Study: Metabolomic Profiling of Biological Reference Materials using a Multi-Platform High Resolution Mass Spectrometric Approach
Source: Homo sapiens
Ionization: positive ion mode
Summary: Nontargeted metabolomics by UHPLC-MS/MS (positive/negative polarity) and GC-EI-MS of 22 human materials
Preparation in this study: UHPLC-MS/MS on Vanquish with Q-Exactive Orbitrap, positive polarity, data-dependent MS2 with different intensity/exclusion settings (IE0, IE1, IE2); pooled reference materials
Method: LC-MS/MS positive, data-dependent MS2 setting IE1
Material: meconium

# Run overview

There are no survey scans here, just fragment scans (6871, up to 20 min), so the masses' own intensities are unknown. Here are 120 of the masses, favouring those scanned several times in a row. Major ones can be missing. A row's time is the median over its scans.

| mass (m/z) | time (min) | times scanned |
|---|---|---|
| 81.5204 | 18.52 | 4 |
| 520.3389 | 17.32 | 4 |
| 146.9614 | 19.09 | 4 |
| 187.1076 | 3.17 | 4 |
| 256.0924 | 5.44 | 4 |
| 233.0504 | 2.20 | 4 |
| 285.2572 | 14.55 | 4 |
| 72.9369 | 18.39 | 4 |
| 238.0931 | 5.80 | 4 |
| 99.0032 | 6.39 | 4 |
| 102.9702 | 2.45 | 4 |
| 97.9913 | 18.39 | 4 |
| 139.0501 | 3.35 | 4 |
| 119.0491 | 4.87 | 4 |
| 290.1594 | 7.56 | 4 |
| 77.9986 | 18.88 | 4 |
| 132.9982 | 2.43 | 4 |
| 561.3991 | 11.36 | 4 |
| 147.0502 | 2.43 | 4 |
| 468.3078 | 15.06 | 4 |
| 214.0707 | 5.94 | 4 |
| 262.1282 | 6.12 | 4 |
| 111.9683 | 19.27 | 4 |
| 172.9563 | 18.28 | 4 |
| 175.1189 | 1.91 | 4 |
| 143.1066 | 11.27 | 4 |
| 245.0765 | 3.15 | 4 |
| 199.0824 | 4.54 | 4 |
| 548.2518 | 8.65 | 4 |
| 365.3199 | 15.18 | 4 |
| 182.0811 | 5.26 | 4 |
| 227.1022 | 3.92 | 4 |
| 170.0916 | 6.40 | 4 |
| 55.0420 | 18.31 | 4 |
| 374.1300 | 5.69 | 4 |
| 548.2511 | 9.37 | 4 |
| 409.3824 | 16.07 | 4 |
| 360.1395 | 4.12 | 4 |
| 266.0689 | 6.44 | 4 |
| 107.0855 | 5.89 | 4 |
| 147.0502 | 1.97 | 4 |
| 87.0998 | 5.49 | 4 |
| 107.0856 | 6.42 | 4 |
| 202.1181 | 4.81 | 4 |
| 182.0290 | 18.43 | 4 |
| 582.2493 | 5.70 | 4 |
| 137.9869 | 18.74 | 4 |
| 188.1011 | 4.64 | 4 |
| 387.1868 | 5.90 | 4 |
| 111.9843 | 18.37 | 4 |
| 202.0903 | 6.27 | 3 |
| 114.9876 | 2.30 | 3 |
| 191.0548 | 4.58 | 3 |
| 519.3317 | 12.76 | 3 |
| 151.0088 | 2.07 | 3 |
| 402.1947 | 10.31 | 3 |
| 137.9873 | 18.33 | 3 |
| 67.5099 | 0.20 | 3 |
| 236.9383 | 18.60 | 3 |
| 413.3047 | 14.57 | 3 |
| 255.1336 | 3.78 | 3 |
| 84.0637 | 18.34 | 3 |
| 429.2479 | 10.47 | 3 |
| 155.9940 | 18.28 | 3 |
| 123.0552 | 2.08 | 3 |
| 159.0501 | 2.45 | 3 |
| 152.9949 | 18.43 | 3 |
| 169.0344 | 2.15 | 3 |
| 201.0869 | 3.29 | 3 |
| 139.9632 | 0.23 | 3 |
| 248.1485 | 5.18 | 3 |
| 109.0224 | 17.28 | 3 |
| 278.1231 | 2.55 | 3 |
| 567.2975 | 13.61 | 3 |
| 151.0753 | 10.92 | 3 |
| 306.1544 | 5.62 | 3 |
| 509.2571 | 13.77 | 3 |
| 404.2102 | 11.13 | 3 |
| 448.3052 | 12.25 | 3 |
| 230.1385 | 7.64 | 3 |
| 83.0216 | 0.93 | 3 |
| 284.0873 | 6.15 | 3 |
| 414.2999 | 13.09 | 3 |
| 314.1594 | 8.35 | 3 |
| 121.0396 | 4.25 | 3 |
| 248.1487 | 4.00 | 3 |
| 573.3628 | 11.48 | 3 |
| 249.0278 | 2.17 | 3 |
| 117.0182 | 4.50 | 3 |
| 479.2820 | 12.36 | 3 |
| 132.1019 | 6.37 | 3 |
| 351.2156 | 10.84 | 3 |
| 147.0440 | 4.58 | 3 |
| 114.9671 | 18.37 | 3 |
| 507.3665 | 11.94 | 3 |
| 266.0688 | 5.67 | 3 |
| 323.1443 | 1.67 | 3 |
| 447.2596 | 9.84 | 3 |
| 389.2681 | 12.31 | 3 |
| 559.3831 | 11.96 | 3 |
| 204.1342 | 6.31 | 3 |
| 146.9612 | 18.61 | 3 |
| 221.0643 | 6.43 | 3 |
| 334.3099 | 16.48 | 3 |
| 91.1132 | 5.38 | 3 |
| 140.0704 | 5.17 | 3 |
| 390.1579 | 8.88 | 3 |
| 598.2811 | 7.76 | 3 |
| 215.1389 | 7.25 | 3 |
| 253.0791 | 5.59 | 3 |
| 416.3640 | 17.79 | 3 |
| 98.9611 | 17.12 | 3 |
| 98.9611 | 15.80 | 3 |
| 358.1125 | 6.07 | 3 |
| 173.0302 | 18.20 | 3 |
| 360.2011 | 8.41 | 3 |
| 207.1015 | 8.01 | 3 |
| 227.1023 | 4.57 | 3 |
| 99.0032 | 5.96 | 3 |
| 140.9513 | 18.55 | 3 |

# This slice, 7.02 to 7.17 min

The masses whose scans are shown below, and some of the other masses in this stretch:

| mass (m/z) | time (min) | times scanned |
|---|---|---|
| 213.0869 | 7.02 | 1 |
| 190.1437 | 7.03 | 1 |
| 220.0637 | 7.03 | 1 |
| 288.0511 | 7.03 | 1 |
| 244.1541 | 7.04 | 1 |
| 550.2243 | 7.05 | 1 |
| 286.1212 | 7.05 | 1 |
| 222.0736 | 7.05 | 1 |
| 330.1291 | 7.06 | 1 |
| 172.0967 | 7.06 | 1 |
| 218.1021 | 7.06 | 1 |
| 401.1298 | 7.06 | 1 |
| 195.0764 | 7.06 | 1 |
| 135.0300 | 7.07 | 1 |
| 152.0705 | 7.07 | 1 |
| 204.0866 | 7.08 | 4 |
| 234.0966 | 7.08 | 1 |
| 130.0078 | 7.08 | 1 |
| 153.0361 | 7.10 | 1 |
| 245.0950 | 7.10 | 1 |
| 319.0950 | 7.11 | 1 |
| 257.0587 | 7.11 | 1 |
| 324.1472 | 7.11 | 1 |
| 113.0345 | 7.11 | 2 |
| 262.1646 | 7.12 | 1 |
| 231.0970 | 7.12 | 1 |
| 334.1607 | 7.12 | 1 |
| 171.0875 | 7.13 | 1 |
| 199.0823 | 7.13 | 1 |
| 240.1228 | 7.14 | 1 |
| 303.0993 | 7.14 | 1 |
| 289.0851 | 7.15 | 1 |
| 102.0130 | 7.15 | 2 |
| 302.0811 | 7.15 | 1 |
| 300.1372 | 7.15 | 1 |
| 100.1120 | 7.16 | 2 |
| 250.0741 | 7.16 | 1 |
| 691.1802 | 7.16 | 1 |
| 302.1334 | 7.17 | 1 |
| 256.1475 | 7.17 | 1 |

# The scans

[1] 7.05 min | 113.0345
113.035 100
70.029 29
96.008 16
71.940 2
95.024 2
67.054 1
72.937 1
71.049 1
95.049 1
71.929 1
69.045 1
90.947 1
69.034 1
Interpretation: Neutral formula C4H4N2O2 ([M+H]+); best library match Uracil, SMILES O=c1cc[nH]c(=O)[nH]1. (Organoheterocyclic compounds / Diazines).
Assigned peaks:
69.045 C3H5N2+ (loss of CO2)
70.029 C3H4NO+ (loss of HNCO)
95.024 C4H3N2O+ (loss of H2O)
96.008 C4H2NO2+ (loss of NH3)
113.035 precursor

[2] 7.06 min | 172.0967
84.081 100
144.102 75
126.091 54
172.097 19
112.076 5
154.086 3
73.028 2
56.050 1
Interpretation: Ion formula C8H14NO3+; adduct and structure open.
Assigned peaks:
84.081 C5H10N+ (loss of C3H4O3)
112.076 C6H10NO+ (loss of C2H4O2)
126.091 C7H12NO+ (loss of CH2O2)
144.102 C7H14NO2+ (loss of CO)
172.097 precursor

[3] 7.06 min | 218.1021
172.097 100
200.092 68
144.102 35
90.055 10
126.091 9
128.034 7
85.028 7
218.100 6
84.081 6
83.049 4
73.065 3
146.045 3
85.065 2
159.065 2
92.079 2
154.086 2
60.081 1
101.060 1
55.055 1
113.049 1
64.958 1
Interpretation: Likely formula C9H15NO5 ([M+H]+, ion C9H16NO5+).
Assigned peaks:
84.081 C5H10N+ (loss of C4H6O5)
85.028 C4H5O2+ (loss of C5H11NO3)
90.055 C3H8NO2+ (loss of C6H8O3)
126.091 C7H12NO+ (loss of C2H4O4)
128.034 C5H6NO3+ (loss of C4H10O2)
144.102 C7H14NO2+ (loss of C2H2O3)
172.097 C8H14NO3+ (loss of CH2O2)
200.092 C9H14NO4+ (loss of H2O)
218.100 precursor

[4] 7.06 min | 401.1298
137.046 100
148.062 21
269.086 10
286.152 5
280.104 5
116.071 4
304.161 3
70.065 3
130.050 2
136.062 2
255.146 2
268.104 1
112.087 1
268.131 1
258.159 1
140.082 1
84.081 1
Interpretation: Fragments with one fitting formula: 148.062 C6H6N5+, 137.046 C5H5N4O+.

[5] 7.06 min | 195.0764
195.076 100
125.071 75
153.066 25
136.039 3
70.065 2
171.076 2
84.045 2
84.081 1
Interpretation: Ion formula C9H11N2O3+; adduct and structure open.
Assigned peaks:
125.071 C6H9N2O+ (loss of C3H2O2)
153.066 C7H9N2O2+ (loss of C2H2O)
195.076 precursor

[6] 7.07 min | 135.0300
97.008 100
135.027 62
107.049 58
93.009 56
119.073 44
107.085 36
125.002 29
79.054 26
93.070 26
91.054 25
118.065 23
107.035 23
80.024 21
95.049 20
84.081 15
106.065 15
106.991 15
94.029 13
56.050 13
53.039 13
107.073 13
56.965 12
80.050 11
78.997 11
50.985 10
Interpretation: Ion formula C5H3N4O+; adduct and structure open. This ion alone may not settle the call.

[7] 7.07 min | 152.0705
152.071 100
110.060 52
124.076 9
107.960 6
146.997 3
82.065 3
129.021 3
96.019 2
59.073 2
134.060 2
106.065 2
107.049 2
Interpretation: Ion formula C8H10NO2+; adduct and structure open.
Assigned peaks:
82.065 C5H8N+ (loss of C3H2O2)
110.060 C6H8NO+ (loss of C2H2O)
124.076 C7H10NO+ (loss of CO)
134.060 C8H8NO+ (loss of H2O)
152.071 precursor

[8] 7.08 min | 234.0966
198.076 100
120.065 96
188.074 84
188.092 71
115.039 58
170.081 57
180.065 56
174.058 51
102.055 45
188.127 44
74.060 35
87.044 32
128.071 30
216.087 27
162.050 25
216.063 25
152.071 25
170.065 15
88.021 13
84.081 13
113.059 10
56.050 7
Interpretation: Likely formula C9H15NO6 ([M+H]+, ion C9H16NO6+). Likely class: Carboxylic acids and derivatives.
Assigned peaks:
56.050 C3H6N+ (loss of C6H10O6)
74.060 C3H8NO+ (loss of C6H8O5)
84.081 C5H10N+ (loss of C4H6O6)
87.044 C4H7O2+ (loss of C5H9NO4)
102.055 C4H8NO2+ (loss of C5H8O4)
113.059 C6H9O2+ (loss of C3H7NO4)
115.039 C5H7O3+ (loss of C4H9NO3)
120.065 C4H10NO3+ (loss of C5H6O3)
128.071 C6H10NO2+ (loss of C3H6O4)
152.071 C8H10NO2+
170.065 C4H12NO6+ (loss of C5H4)
170.081 C8H12NO3+ (loss of CH2O2 + H2O)
180.065 C9H10NO3+ (loss of 3 H2O)
188.092 C8H14NO4+ (loss of CH2O2)
198.076 C9H12NO4+ (loss of 2 H2O)
216.063 C9H12O6+•
216.087 C9H14NO5+ (loss of H2O)
Ranked candidates for C9H15NO6 [M+H]+:
CC(O)C(NC(=O)CCCC(=O)O)C(=O)O (in silico) 13%
not listed 87%

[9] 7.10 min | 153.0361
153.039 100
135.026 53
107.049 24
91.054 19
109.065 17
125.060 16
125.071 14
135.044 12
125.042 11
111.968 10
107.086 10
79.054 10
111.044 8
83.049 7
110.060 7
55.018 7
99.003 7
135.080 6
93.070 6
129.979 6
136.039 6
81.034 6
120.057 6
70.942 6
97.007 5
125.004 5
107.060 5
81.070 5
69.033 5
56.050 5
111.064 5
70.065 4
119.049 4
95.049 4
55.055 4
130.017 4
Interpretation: Precursor loses H2O to 135.026, CO to 125.042. Fragments with one fitting formula: 107.060 C6H7N2+, 107.049 C7H7O+, 95.049 C6H7O+, 93.070 C7H9+, 91.054 C7H7+, 81.070 C6H9+, 81.034 C5H5O+, 79.054 C6H7+, 69.033 C4H5O+, 55.055 C4H7+, 55.018 C3H3O+. Possible markers: 91.054 (benzyl or tropylium).

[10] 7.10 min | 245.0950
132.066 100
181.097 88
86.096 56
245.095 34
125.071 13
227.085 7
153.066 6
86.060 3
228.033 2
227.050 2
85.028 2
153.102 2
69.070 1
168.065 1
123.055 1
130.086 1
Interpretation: Likely formula C10H16N2O3S ([M+H]+, ion C10H17N2O3S+). Likely class: Carboxylic acids and derivatives.
Assigned peaks:
86.096 C5H12N+ (loss of C5H5NO3S)
125.071 C6H9N2O+ (loss of C4H8O2S)
132.066 C5H10NO3+ (loss of C5H7NS)
153.066 C7H9N2O2+ (loss of C3H8OS)
181.097 C9H13N2O2+ (loss of CH4OS)
227.085 C10H15N2O2S+ (loss of H2O)
245.095 precursor
Ranked candidates for C10H16N2O3S [M+H]+:
Cyclo(L-Pro-OMet), C[S+]([O-])CCC1NC(=O)C2CCCN2C1=O 50%
not listed 50%

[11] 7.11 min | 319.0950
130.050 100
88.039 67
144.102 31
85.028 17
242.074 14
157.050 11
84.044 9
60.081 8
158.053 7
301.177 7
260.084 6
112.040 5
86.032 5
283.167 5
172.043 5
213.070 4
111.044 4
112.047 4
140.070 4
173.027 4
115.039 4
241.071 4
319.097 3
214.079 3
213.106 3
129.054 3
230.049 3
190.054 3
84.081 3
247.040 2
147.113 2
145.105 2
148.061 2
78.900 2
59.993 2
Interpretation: Fragments with one fitting formula: 157.050 C7H9O4+, 144.102 C7H14NO2+, 130.050 C5H8NO3+, 112.040 C5H6NO2+, 88.039 C3H6NO2+, 85.028 C4H5O2+, 84.044 C4H6NO+, 60.081 C3H10N+. Possible markers: 85.028 (the acylcarnitine marker). Tentative formulas, best first: C12H19N2O6S+, score 0.11.

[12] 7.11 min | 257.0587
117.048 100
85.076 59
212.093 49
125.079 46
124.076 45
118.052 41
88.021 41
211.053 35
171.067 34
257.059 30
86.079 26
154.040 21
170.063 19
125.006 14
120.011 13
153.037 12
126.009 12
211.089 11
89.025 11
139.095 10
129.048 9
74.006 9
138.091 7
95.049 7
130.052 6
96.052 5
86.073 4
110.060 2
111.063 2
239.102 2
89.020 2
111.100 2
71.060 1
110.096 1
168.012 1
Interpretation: Precursor loses CH2O2 to 211.053. Fragments with one fitting formula: 171.067 C9H7N4+, 138.091 C8H12NO+, 124.076 C7H10NO+, 95.049 C6H7O+, 85.076 C4H9N2+.

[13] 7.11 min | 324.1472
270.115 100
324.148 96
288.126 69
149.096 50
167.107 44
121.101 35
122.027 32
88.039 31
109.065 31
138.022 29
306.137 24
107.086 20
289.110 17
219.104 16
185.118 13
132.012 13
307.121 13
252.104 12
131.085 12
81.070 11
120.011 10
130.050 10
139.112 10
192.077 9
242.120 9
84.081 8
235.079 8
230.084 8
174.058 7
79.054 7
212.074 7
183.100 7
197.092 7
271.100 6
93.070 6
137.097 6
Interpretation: Ion formula C13H26NO6S+; adduct and structure open.
Assigned peaks:
79.054 C6H7+
81.070 C6H9+
84.081 C5H10N+
88.039 C3H6NO2+
93.070 C7H9+
107.086 C8H11+
109.065 C7H9O+
120.011 C3H6NO2S+
121.101 C9H13+
122.027 C3H8NO2S+
130.050 C5H8NO3+ (loss of C8H18O3S)
131.085 C10H11+
132.012 C4H6NO2S+ (loss of C9H20O4)
137.097 C9H13O+
138.022 C3H8NO3S+ (loss of C10H18O3)
139.112 C9H15O+ (loss of C4H11NO5S)
149.096 C10H13O+
167.107 C10H15O2+
174.058 C7H12NO2S+ (loss of C6H14O4)
185.118 C10H17O3+ (loss of C3H9NO3S)
212.074 C10H14NO2S+
219.104 C10H19O3S+ (loss of C3H7NO3)
230.084 C10H16NO3S+
235.079 C13H15O2S+
242.120 C12H20NO2S+
252.104 C13H18NO2S+
270.115 C13H20NO3S+ (loss of 3 H2O)
271.100 C13H19O4S+ (loss of 2 H2O + NH3)
288.126 C13H22NO4S+ (loss of 2 H2O)
289.110 C13H21O5S+ (loss of H2O + NH3)
306.137 C13H24NO5S+ (loss of H2O)
307.121 C13H23O6S+ (loss of NH3)
324.148 precursor

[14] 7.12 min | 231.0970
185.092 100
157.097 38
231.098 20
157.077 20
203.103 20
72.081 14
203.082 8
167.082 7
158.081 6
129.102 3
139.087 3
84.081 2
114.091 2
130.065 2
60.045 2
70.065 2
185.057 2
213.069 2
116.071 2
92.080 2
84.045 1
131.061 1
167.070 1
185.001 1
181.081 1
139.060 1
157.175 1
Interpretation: Likely formula C9H14N2O5 ([M+H]+, ion C9H15N2O5+).
Assigned peaks:
72.081 C4H10N+ (loss of C5H5NO5)
157.097 C7H13N2O2+ (loss of C2H2O3)
167.082 C8H11N2O2+ (loss of CH2O2 + H2O)
185.092 C8H13N2O3+ (loss of CH2O2)
203.103 C8H15N2O4+ (loss of CO)
231.098 precursor

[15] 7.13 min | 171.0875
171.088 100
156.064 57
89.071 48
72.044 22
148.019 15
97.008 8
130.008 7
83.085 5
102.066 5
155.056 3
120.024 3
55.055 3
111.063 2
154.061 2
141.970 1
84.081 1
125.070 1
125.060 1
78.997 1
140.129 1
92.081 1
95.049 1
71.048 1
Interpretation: Ion formula C6H11N4O2+; adduct and structure open.
Assigned peaks:
55.055 C4H7+ (loss of C2H4N4O2)
72.044 C3H6NO+ (loss of C3H5N3O)
89.071 C3H9N2O+ (loss of C3H2N2O)
102.066 C3H8N3O+ (loss of C3H3NO)
155.056 C5H7N4O2+ (loss of CH4)
156.064 C5H8N4O2+•
171.088 precursor

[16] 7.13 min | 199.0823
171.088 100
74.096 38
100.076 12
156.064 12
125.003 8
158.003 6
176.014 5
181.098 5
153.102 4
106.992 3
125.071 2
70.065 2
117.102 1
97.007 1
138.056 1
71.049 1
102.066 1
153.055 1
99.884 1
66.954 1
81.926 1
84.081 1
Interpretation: Likely formula C7H10N4O3 ([M+H]+, ion C7H11N4O3+). This spectrum alone may not be enough to confirm it.
Assigned peaks:
100.076 C5H10NO+ (loss of C2HN3O2)
156.064 C5H8N4O2+•
171.088 C6H11N4O2+ (loss of CO)
Ranked candidates for C7H10N4O3 [M+H]+:
6-Amino-5-(N-methylformylamino)-1-methyluracil, CN(C=O)c1c(N)n(C)c(=O)[nH]c1=O 16%
not listed 84%

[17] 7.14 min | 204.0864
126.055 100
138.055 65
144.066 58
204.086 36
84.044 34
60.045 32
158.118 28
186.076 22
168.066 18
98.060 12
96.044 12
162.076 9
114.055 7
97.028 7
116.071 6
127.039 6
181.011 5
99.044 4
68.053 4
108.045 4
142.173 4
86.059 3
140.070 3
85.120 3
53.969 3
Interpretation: [M+H-H2O]+, C8H15NO6, CC(O)=NC1C(O)OC(CO)C(O)C1O, N-acetylglucosamine [level 2] The spectrum does not separate it from N-Acetyl-D-Mannosamine (CC(=O)NC(C=O)C(O)C(O)C(O)CO). Compound class: Organic oxygen compounds > Organooxygen compounds.
Assigned peaks:
60.045 C2H6NO+ (loss of C6H8O4)
84.044 C4H6NO+ (loss of C4H8O4)
96.044 C5H6NO+ (loss of C3H8O4)
97.028 C5H5O2+ (loss of C3H9NO3)
98.060 C5H8NO+ (loss of C3H6O4)
108.045 C6H6NO+
126.055 C6H8NO2+ (loss of C2H6O3)
127.039 C6H7O3+ (loss of C2H7NO2)
138.055 C7H8NO2+
144.066 C6H10NO3+ (loss of C2H4O2)
168.066 C8H10NO3+ (loss of 2 H2O)
186.076 C8H12NO4+ (loss of H2O)
204.086 precursor

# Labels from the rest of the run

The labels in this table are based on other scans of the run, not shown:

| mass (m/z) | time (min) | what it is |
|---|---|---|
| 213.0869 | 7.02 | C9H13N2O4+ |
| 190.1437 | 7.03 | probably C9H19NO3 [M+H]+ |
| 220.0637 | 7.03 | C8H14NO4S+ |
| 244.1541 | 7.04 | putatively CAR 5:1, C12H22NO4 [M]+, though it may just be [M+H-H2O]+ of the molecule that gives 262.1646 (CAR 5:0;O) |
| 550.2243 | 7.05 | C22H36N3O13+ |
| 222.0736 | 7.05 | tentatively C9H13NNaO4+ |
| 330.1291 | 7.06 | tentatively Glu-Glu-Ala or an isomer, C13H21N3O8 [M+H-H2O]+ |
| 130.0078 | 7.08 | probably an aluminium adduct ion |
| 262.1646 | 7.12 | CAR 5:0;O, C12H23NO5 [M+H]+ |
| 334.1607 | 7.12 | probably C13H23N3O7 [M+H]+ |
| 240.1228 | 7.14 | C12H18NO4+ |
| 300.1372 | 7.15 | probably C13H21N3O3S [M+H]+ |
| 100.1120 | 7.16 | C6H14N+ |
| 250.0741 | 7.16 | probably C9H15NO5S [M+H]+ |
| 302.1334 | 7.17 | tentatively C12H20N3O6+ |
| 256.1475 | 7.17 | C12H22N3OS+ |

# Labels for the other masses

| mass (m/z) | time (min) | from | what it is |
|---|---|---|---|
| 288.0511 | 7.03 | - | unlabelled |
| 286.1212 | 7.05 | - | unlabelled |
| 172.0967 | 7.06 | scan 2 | C8H14NO3+ |
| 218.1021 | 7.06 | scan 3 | probably C9H15NO5 [M+H]+ |
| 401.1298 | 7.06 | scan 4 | unlabelled |
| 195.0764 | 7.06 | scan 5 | C9H11N2O3+ |
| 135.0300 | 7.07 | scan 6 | probably C5H3N4O+ |
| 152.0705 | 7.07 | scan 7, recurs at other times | C8H10NO2+ (perhaps background, or a peak's tail) |
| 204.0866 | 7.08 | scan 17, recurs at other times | putatively N-acetylglucosamine or an isomer, C8H15NO6 [M+H-H2O]+ (perhaps background, or a peak's tail) |
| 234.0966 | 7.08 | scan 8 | probably C9H15NO6 [M+H]+ |
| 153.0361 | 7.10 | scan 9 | unlabelled |
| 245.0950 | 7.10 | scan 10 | probably C10H16N2O3S [M+H]+ |
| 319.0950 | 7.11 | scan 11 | unlabelled |
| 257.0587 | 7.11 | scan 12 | unlabelled |
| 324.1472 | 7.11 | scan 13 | C13H26NO6S+ |
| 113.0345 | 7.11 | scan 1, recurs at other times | putatively Uracil, C4H4N2O2 [M+H]+ (perhaps background, or a peak's tail) |
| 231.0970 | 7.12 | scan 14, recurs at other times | probably C9H14N2O5 [M+H]+ (perhaps background, or a peak's tail) |
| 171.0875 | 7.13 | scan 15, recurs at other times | C6H11N4O2+ (perhaps background, or a peak's tail) |
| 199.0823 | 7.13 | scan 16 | probably C7H10N4O3 [M+H]+ |
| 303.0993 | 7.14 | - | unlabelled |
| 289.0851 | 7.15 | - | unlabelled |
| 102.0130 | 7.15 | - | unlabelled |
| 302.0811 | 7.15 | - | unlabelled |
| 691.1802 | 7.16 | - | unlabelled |